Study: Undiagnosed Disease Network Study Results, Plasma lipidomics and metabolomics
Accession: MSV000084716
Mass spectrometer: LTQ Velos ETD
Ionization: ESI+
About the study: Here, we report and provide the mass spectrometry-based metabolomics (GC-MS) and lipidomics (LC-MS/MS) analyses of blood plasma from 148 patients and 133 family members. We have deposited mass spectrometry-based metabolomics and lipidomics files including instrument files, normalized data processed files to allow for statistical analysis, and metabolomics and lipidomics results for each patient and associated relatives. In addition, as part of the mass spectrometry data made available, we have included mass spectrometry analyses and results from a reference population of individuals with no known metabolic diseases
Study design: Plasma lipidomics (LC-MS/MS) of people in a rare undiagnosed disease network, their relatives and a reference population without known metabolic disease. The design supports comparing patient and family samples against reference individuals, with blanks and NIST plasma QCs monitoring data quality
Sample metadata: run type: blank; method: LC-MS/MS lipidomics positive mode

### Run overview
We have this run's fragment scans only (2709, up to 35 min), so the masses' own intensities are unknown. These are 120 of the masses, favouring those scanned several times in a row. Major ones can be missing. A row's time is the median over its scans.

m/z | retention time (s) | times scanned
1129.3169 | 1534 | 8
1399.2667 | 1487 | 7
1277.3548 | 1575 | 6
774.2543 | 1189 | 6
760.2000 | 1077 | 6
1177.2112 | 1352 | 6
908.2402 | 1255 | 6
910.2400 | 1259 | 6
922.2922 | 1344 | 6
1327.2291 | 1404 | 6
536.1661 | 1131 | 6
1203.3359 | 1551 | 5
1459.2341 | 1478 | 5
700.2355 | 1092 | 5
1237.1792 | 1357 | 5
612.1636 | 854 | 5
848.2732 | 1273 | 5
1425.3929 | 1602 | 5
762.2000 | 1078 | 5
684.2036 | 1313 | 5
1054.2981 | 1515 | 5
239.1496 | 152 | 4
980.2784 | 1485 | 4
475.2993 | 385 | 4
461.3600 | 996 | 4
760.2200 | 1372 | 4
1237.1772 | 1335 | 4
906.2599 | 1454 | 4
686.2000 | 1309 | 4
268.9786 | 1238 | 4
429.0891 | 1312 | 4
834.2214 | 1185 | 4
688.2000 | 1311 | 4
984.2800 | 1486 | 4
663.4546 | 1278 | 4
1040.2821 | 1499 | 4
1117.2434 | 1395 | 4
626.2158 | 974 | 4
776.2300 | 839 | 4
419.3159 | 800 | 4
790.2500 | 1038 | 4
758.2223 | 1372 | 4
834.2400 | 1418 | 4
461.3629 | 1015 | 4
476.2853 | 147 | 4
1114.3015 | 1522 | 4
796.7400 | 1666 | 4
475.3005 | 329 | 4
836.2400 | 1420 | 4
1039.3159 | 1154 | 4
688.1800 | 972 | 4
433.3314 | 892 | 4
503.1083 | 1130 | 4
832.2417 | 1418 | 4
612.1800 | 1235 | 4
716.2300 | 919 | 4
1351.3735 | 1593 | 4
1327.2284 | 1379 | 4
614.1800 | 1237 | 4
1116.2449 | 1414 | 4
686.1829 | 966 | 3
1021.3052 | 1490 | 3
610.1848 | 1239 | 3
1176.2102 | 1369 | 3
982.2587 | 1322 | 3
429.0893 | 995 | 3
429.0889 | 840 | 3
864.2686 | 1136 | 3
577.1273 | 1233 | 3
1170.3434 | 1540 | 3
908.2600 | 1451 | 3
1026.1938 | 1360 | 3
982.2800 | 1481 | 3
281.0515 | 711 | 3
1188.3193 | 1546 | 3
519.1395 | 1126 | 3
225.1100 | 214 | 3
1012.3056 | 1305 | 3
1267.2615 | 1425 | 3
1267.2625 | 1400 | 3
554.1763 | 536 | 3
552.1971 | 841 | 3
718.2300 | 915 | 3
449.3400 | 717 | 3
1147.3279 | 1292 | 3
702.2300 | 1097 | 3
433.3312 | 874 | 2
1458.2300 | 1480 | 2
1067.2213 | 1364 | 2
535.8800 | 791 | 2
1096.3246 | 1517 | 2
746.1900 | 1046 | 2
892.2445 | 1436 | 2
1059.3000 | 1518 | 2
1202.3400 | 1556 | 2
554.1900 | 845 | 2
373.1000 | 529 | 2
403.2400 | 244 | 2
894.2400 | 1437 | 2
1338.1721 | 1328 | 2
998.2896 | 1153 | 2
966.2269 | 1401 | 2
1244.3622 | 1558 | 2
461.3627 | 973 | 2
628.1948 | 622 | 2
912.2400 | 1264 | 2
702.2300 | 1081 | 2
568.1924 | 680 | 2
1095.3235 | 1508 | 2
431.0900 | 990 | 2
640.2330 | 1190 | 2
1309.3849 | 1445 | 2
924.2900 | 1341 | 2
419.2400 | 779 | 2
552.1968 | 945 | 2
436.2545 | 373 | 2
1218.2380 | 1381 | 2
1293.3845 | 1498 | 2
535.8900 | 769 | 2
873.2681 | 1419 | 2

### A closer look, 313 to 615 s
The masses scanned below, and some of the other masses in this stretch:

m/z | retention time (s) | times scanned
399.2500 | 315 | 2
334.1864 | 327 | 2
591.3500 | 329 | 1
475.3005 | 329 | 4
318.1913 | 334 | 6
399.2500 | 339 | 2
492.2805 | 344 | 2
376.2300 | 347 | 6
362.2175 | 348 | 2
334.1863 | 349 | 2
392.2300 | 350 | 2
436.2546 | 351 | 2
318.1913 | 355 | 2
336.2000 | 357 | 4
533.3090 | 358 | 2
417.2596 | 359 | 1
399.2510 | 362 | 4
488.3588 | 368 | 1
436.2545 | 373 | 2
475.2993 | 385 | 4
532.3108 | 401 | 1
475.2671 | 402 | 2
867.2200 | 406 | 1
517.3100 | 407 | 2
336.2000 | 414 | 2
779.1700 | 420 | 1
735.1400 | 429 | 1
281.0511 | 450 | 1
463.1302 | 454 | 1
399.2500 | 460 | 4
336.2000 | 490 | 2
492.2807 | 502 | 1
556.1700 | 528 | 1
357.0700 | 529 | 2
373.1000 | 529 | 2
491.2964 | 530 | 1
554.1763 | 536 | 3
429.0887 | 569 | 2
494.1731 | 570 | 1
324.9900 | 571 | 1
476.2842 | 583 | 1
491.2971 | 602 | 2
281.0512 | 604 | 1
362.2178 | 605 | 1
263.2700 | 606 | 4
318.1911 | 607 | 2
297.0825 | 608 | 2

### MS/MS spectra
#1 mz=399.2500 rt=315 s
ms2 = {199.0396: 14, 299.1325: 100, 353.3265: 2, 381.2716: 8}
The ion is C18H40O7P+. A better scan would help confirm this. Some main peaks are unassigned, so the spectrum may be mixed.

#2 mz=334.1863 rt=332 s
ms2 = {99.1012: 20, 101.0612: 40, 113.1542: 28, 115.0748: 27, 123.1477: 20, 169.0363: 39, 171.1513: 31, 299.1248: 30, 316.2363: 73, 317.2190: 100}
The ion is C15H28NO7+. A better scan would help confirm this.

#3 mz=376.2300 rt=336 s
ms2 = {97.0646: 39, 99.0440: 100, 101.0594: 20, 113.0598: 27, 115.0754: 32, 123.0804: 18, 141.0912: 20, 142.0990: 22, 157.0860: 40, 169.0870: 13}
Candidate ion formulas, none certain: C16H35NNaO7+ 0.76; C18H34NO7+ 0.20. Top candidate: [M+Na]+ of C16H35NO7. Under C16H35NNaO7+: peaks explained: 169.0870 C9H13O3+, 157.0860 C8H13O3+, 141.0912 C8H13O2+, 123.0804 C8H11O+, 115.0754 C6H11O2+, 113.0598 C6H9O2+, 101.0594 C5H9O2+, 99.0440 C5H7O2+, 97.0646 C6H9O+.

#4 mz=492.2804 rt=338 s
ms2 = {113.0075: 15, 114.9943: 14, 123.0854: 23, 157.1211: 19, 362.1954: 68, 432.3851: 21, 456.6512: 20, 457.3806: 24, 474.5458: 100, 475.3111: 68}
The ion is C23H42NO10+. A better scan would help confirm this.

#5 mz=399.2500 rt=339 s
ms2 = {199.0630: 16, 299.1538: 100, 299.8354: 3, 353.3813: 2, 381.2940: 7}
The ion is C18H40O7P+. A better scan would help confirm this. Some main peaks are unassigned, so the spectrum may be mixed.

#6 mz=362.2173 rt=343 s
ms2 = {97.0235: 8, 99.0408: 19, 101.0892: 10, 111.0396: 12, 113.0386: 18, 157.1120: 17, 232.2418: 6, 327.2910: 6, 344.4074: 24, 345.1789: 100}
The ion is C17H32NO7+. A better scan would help confirm this.

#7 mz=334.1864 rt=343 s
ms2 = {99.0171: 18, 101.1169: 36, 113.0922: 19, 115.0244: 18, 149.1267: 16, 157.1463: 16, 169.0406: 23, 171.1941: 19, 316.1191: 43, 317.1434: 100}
Tentative composition C15H28NO7+. A better scan would help confirm this. Some main peaks are unassigned, so the spectrum may be mixed.

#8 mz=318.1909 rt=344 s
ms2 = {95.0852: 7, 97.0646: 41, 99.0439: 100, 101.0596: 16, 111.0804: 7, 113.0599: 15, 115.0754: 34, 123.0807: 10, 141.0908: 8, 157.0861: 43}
Likely formula C15H24O6 ([M+NH4]+, ion C15H28NO6+). Estimated probability 0.88.
Assigned peaks:
m/z 95.0852 C7H11+
m/z 97.0646 C6H9O+
m/z 99.0439 C5H7O2+
m/z 101.0596 C5H9O2+
m/z 111.0804 C7H11O+
m/z 113.0599 C6H9O2+
m/z 115.0754 C6H11O2+
m/z 123.0807 C8H11O+ (loss of C7H17NO5)
m/z 141.0908 C8H13O2+ (loss of C7H15NO4)
m/z 157.0861 C8H13O3+ (loss of C7H15NO3)
Possible structures for C15H24O6 [M+NH4]+ (probability):
CC=COC1C(C2COC(C)(C)O2)OC2OC(C)(C)OC21, p=11%
none of these, p=89%

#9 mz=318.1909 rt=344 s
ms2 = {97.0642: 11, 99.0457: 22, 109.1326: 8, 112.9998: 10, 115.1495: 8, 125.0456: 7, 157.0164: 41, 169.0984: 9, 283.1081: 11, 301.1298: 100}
The ion is C15H28NO6+. A better scan would help confirm this. Some main peaks are unassigned, so the spectrum may be mixed.

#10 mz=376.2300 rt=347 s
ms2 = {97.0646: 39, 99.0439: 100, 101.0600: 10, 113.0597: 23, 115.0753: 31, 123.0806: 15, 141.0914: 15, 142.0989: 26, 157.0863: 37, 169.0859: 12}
Candidate ion formulas, none certain: C16H35NNaO7+ 0.76; C18H34NO7+ 0.23. Top candidate: [M+Na]+ of C16H35NO7. Under C16H35NNaO7+: peaks explained: 169.0859 C9H13O3+, 157.0863 C8H13O3+, 141.0914 C8H13O2+, 123.0806 C8H11O+, 115.0753 C6H11O2+, 113.0597 C6H9O2+, 101.0600 C5H9O2+, 99.0439 C5H7O2+, 97.0646 C6H9O+.

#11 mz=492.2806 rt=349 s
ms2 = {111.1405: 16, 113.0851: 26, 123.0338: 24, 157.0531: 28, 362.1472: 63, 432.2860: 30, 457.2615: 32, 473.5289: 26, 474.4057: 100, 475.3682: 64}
The ion is C23H42NO10+. A better scan would help confirm this.

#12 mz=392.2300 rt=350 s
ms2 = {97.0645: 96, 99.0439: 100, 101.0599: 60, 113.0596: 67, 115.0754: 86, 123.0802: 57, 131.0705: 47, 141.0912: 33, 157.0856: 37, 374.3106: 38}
Tentative composition C18H34NO8+. Estimated probability 0.64.
Assigned peaks:
m/z 97.0645 C6H9O+
m/z 99.0439 C5H7O2+
m/z 101.0599 C5H9O2+
m/z 113.0596 C6H9O2+
m/z 115.0754 C6H11O2+
m/z 123.0802 C8H11O+
m/z 131.0705 C6H11O3+
m/z 141.0912 C8H13O2+
m/z 157.0856 C8H13O3+

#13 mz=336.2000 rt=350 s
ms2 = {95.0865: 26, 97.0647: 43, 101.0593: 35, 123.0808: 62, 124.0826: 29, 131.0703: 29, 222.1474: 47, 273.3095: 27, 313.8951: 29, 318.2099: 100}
Tentative composition C15H30NO7+. This ion alone may not settle the call. Estimated probability 0.60.
Assigned peaks:
m/z 95.0865 C7H11+
m/z 97.0647 C6H9O+
m/z 101.0593 C5H9O2+
m/z 123.0808 C8H11O+
m/z 131.0703 C6H11O3+
m/z 222.1474 C13H20NO2+

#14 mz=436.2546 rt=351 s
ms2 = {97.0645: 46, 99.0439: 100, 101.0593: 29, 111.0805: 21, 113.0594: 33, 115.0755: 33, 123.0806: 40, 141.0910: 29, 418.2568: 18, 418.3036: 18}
Tentative composition C20H38NO9+. The call may need more than this one scan. Estimated probability 0.54.
Assigned peaks:
m/z 97.0645 C6H9O+
m/z 99.0439 C5H7O2+
m/z 101.0593 C5H9O2+
m/z 111.0805 C7H11O+
m/z 113.0594 C6H9O2+
m/z 115.0755 C6H11O2+
m/z 123.0806 C8H11O+
m/z 141.0910 C8H13O2+

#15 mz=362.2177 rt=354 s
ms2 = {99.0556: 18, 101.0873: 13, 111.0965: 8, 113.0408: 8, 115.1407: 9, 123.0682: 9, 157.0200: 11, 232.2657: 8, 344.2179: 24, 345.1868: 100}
Tentative composition C17H32NO7+. A better scan would help confirm this.

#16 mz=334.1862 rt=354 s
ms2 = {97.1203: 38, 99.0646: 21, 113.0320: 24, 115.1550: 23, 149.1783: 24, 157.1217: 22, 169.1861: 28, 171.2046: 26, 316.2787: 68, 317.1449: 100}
Tentative composition C15H28NO7+. A better scan would help confirm this.

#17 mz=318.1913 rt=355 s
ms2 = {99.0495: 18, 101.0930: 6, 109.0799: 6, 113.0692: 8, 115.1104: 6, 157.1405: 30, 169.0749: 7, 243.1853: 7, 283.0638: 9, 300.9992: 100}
The ion is C15H28NO6+. A better scan would help confirm this. Some main peaks are unassigned, so the spectrum may be mixed.

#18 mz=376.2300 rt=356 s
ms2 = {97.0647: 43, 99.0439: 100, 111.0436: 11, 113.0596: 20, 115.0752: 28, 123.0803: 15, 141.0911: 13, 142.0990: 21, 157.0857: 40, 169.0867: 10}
Tentative composition C18H34NO7+. A better scan would help confirm this. Estimated probability 0.73.
Assigned peaks:
m/z 97.0647 C6H9O+
m/z 99.0439 C5H7O2+
m/z 111.0436 C6H7O2+
m/z 113.0596 C6H9O2+
m/z 115.0752 C6H11O2+
m/z 123.0803 C8H11O+
m/z 141.0911 C8H13O2+
m/z 157.0857 C8H13O3+
m/z 169.0867 C9H13O3+

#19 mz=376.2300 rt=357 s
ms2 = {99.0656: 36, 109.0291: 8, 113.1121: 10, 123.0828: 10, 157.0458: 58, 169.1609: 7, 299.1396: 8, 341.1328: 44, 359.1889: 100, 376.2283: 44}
Tentative composition C18H34NO7+. A better scan would help confirm this. Some main peaks are unassigned, so the spectrum may be mixed.

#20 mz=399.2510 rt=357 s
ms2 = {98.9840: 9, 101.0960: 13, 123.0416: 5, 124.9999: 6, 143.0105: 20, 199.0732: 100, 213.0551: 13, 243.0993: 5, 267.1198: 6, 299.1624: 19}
[M+H]+ of C18H39O7P, probably Tri(butoxyethyl)phosphate, CCCCOCCOP(=O)(OCCOCCCC)OCCOCCCC. Estimated probability 0.89. Likely class: Organic phosphoric acids and derivatives.
Assigned peaks:
m/z 98.9840 H4O4P+
m/z 101.0960 C6H13O+ from *CCOCCCC
m/z 124.9999 C2H6O4P+
m/z 143.0105 C2H8O5P+
m/z 199.0732 C6H16O5P+
m/z 243.0993 C8H20O6P+ (loss of C10H20O)
m/z 299.1624 C12H28O6P+ from *OP(=O)(OCCOCCCC)OCCOCCCC
Possible structures for C18H39O7P [M+H]+ (probability):
Tri(butoxyethyl)phosphate, CCCCOCCOP(=O)(OCCOCCCC)OCCOCCCC, p=89%
none of these, p=11%

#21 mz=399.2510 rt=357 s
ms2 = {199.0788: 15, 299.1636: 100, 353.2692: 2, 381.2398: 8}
[M+H]+ of C18H39O7P, probably Tri(butoxyethyl)phosphate, CCCCOCCOP(=O)(OCCOCCCC)OCCOCCCC. A better scan would help confirm this. Estimated probability 0.85.
Assigned peaks:
m/z 299.1636 C12H28O6P+ from *OP(=O)(OCCOCCCC)OCCOCCCC
m/z 381.2398 C18H38O6P+ (loss of H2O)
Possible structures for C18H39O7P [M+H]+ (probability):
Tri(butoxyethyl)phosphate, CCCCOCCOP(=O)(OCCOCCCC)OCCOCCCC, p=85%
none of these, p=15%

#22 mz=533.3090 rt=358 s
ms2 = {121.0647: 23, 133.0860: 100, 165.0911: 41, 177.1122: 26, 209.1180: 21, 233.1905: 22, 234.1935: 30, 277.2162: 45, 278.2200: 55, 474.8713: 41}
Tentative composition C30H45O8+. A better scan would help confirm this. Estimated probability 0.73.
Assigned peaks:
m/z 121.0647 C8H9O+
m/z 165.0911 C10H13O2+
m/z 209.1180 C12H17O3+
m/z 233.1905 C16H25O+
m/z 277.2162 C18H29O2+

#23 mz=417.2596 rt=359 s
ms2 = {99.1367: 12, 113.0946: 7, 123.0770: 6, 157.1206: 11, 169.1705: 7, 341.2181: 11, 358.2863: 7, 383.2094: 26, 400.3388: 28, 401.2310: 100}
Tentative composition C18H42O8P+. This ion alone may not settle the call. Estimated probability 0.70.
Assigned peaks:
m/z 401.2310 C17H38O8P+ (loss of CH4)

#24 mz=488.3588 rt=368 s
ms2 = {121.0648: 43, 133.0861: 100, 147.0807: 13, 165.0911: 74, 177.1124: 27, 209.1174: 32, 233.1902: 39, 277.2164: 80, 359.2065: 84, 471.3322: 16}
[M+NH4]+ of C26H46O7, probably CC(C)(C)CC(C)(C)c1ccc(OCCOCCOCCOCCOCCOCCO)cc1. Estimated probability 0.72.
Assigned peaks:
m/z 121.0648 C8H9O+
m/z 147.0807 C10H11O+
m/z 165.0911 C10H13O2+
m/z 209.1174 C12H17O3+
m/z 233.1902 C16H25O+ from *CCOc1ccc(C(C)(C)CC(C)(C)C)cc1
m/z 359.2065 C18H31O7+ from *c1ccc(OCCOCCOCCOCCOCCOCCO)cc1
m/z 471.3322 C26H47O7+ (loss of NH3)
Possible structures for C26H46O7 [M+NH4]+ (probability):
CC(C)(C)CC(C)(C)c1ccc(OCCOCCOCCOCCOCCOCCO)cc1, p=72%
none of these, p=28%

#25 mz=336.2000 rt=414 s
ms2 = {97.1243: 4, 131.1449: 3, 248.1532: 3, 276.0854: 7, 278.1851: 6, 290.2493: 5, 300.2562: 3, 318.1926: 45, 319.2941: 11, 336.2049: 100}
Candidate ion formulas, none certain: C15H30NO7+ 0.29.

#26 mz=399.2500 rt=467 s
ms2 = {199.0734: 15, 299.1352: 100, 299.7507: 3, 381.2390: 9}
The ion is C18H40O7P+. A better scan would help confirm this. Some main peaks are unassigned, so the spectrum may be mixed.

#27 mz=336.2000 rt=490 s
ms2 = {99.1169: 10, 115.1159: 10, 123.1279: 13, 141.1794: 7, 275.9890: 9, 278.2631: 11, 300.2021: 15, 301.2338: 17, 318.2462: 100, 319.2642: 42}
By mass alone: 99.1169 C7H15+.

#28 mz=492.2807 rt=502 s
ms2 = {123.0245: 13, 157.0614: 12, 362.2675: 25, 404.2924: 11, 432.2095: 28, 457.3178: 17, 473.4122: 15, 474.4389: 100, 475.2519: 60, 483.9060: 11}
Tentative composition C23H42NO10+. A better scan would help confirm this.

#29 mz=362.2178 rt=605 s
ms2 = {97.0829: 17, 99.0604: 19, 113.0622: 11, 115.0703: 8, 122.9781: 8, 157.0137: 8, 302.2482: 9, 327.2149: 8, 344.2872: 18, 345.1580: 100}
The ion is C17H32NO7+. A better scan would help confirm this.

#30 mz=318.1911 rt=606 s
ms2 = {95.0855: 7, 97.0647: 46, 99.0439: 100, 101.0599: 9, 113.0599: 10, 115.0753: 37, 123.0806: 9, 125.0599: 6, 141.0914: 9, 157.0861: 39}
Likely formula C15H24O6 ([M+NH4]+, ion C15H28NO6+). Estimated probability 0.88.
Assigned peaks:
m/z 95.0855 C7H11+
m/z 97.0647 C6H9O+
m/z 99.0439 C5H7O2+
m/z 101.0599 C5H9O2+
m/z 113.0599 C6H9O2+
m/z 115.0753 C6H11O2+
m/z 123.0806 C8H11O+ (loss of C7H17NO5)
m/z 125.0599 C7H9O2+ (loss of C8H19NO4)
m/z 141.0914 C8H13O2+ (loss of C7H15NO4)
m/z 157.0861 C8H13O3+ (loss of C7H15NO3)
Possible structures for C15H24O6 [M+NH4]+ (probability):
CC=COC1C(C2COC(C)(C)O2)OC2OC(C)(C)OC21, p=11%
none of these, p=89%

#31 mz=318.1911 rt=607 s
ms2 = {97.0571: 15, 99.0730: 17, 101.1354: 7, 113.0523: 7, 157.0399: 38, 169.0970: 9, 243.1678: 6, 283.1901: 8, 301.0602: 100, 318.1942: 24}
Tentative composition C15H28NO6+. A better scan would help confirm this. Some main peaks are unassigned, so the spectrum may be mixed.

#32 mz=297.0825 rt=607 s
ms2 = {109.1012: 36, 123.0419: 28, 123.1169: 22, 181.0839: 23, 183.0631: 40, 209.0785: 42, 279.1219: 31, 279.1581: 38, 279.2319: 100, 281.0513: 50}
Unassigned.

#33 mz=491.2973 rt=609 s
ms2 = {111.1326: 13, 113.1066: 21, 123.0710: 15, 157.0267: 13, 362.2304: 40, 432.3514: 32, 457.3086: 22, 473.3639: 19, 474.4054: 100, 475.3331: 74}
Precursor loses H2S to 457.3086. By mass alone: 113.1066 C6H13N2+.

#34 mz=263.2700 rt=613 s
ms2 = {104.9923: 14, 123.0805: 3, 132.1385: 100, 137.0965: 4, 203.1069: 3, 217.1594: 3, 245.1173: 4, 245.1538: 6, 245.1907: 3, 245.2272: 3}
Tentative composition C14H35N2O2+. Estimated probability 0.74.
Assigned peaks:
m/z 132.1385 C7H18NO+ (loss of C7H17NO)

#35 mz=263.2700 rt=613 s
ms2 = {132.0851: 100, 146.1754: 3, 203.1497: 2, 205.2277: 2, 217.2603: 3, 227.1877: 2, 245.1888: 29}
Tentative composition C14H35N2O2+. A better scan would help confirm this. Some main peaks are unassigned, so the spectrum may be mixed.

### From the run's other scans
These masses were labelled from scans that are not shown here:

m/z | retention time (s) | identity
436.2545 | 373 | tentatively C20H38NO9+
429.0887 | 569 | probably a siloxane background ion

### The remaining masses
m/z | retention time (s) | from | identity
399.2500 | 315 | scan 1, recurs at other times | probably C18H40O7P+ (the spectrum may be mixed) (perhaps background, or a peak's tail)
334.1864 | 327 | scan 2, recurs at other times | probably C15H28NO7+ (perhaps background, or a peak's tail)
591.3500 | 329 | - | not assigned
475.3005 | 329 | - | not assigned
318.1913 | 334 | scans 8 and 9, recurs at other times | probably C15H24O6 [M+NH4]+ (perhaps background, or a peak's tail)
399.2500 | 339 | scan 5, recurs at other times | probably C18H40O7P+ (the spectrum may be mixed) (perhaps background, or a peak's tail)
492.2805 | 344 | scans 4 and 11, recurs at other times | probably C23H42NO10+ (perhaps background, or a peak's tail)
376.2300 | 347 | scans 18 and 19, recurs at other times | tentatively C18H34NO7+ (perhaps background, or a peak's tail)
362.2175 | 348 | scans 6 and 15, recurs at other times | probably C17H32NO7+ (perhaps background, or a peak's tail)
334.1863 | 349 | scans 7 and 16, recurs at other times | tentatively C15H28NO7+ (the spectrum may be mixed) (perhaps background, or a peak's tail)
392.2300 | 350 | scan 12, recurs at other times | tentatively C18H34NO8+ (perhaps background, or a peak's tail)
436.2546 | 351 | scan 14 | tentatively C20H38NO9+
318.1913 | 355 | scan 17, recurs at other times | probably C15H28NO6+ (the spectrum may be mixed) (perhaps background, or a peak's tail)
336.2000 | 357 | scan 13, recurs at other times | tentatively C15H30NO7+ (perhaps background, or a peak's tail)
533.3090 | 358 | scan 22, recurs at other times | tentatively C30H45O8+ (perhaps background, or a peak's tail)
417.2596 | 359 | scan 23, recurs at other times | tentatively C18H42O8P+ (perhaps background, or a peak's tail)
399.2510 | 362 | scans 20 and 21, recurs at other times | likely Tri(butoxyethyl)phosphate, C18H39O7P [M+H]+, usually a lab contaminant (perhaps background, or a peak's tail)
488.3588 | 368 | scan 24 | likely CC(C)(C)CC(C)(C)c1ccc(OCCOCCOCCOCCOCCOCCO)cc1, C26H46O7 [M+NH4]+, usually a lab contaminant
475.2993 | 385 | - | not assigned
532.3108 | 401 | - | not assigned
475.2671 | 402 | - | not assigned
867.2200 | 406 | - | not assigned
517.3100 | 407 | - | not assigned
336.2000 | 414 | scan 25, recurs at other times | not assigned (perhaps background, or a peak's tail)
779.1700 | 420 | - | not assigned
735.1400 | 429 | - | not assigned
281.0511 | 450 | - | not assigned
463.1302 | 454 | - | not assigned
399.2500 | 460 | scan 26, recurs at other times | probably C18H40O7P+ (the spectrum may be mixed) (perhaps background, or a peak's tail)
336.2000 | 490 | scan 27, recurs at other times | not assigned (perhaps background, or a peak's tail)
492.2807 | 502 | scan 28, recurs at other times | tentatively C23H42NO10+ (perhaps background, or a peak's tail)
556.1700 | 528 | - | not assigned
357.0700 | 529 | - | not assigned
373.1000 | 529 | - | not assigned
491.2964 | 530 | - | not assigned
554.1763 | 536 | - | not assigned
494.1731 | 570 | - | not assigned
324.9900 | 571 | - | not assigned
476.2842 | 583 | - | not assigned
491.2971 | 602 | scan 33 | not assigned
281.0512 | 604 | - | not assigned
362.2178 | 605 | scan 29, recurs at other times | probably C17H32NO7+ (perhaps background, or a peak's tail)
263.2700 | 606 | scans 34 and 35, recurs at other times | tentatively C14H35N2O2+ (perhaps background, or a peak's tail)
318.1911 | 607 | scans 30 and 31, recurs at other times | probably C15H24O6 [M+NH4]+ (perhaps background, or a peak's tail)
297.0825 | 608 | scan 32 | not assigned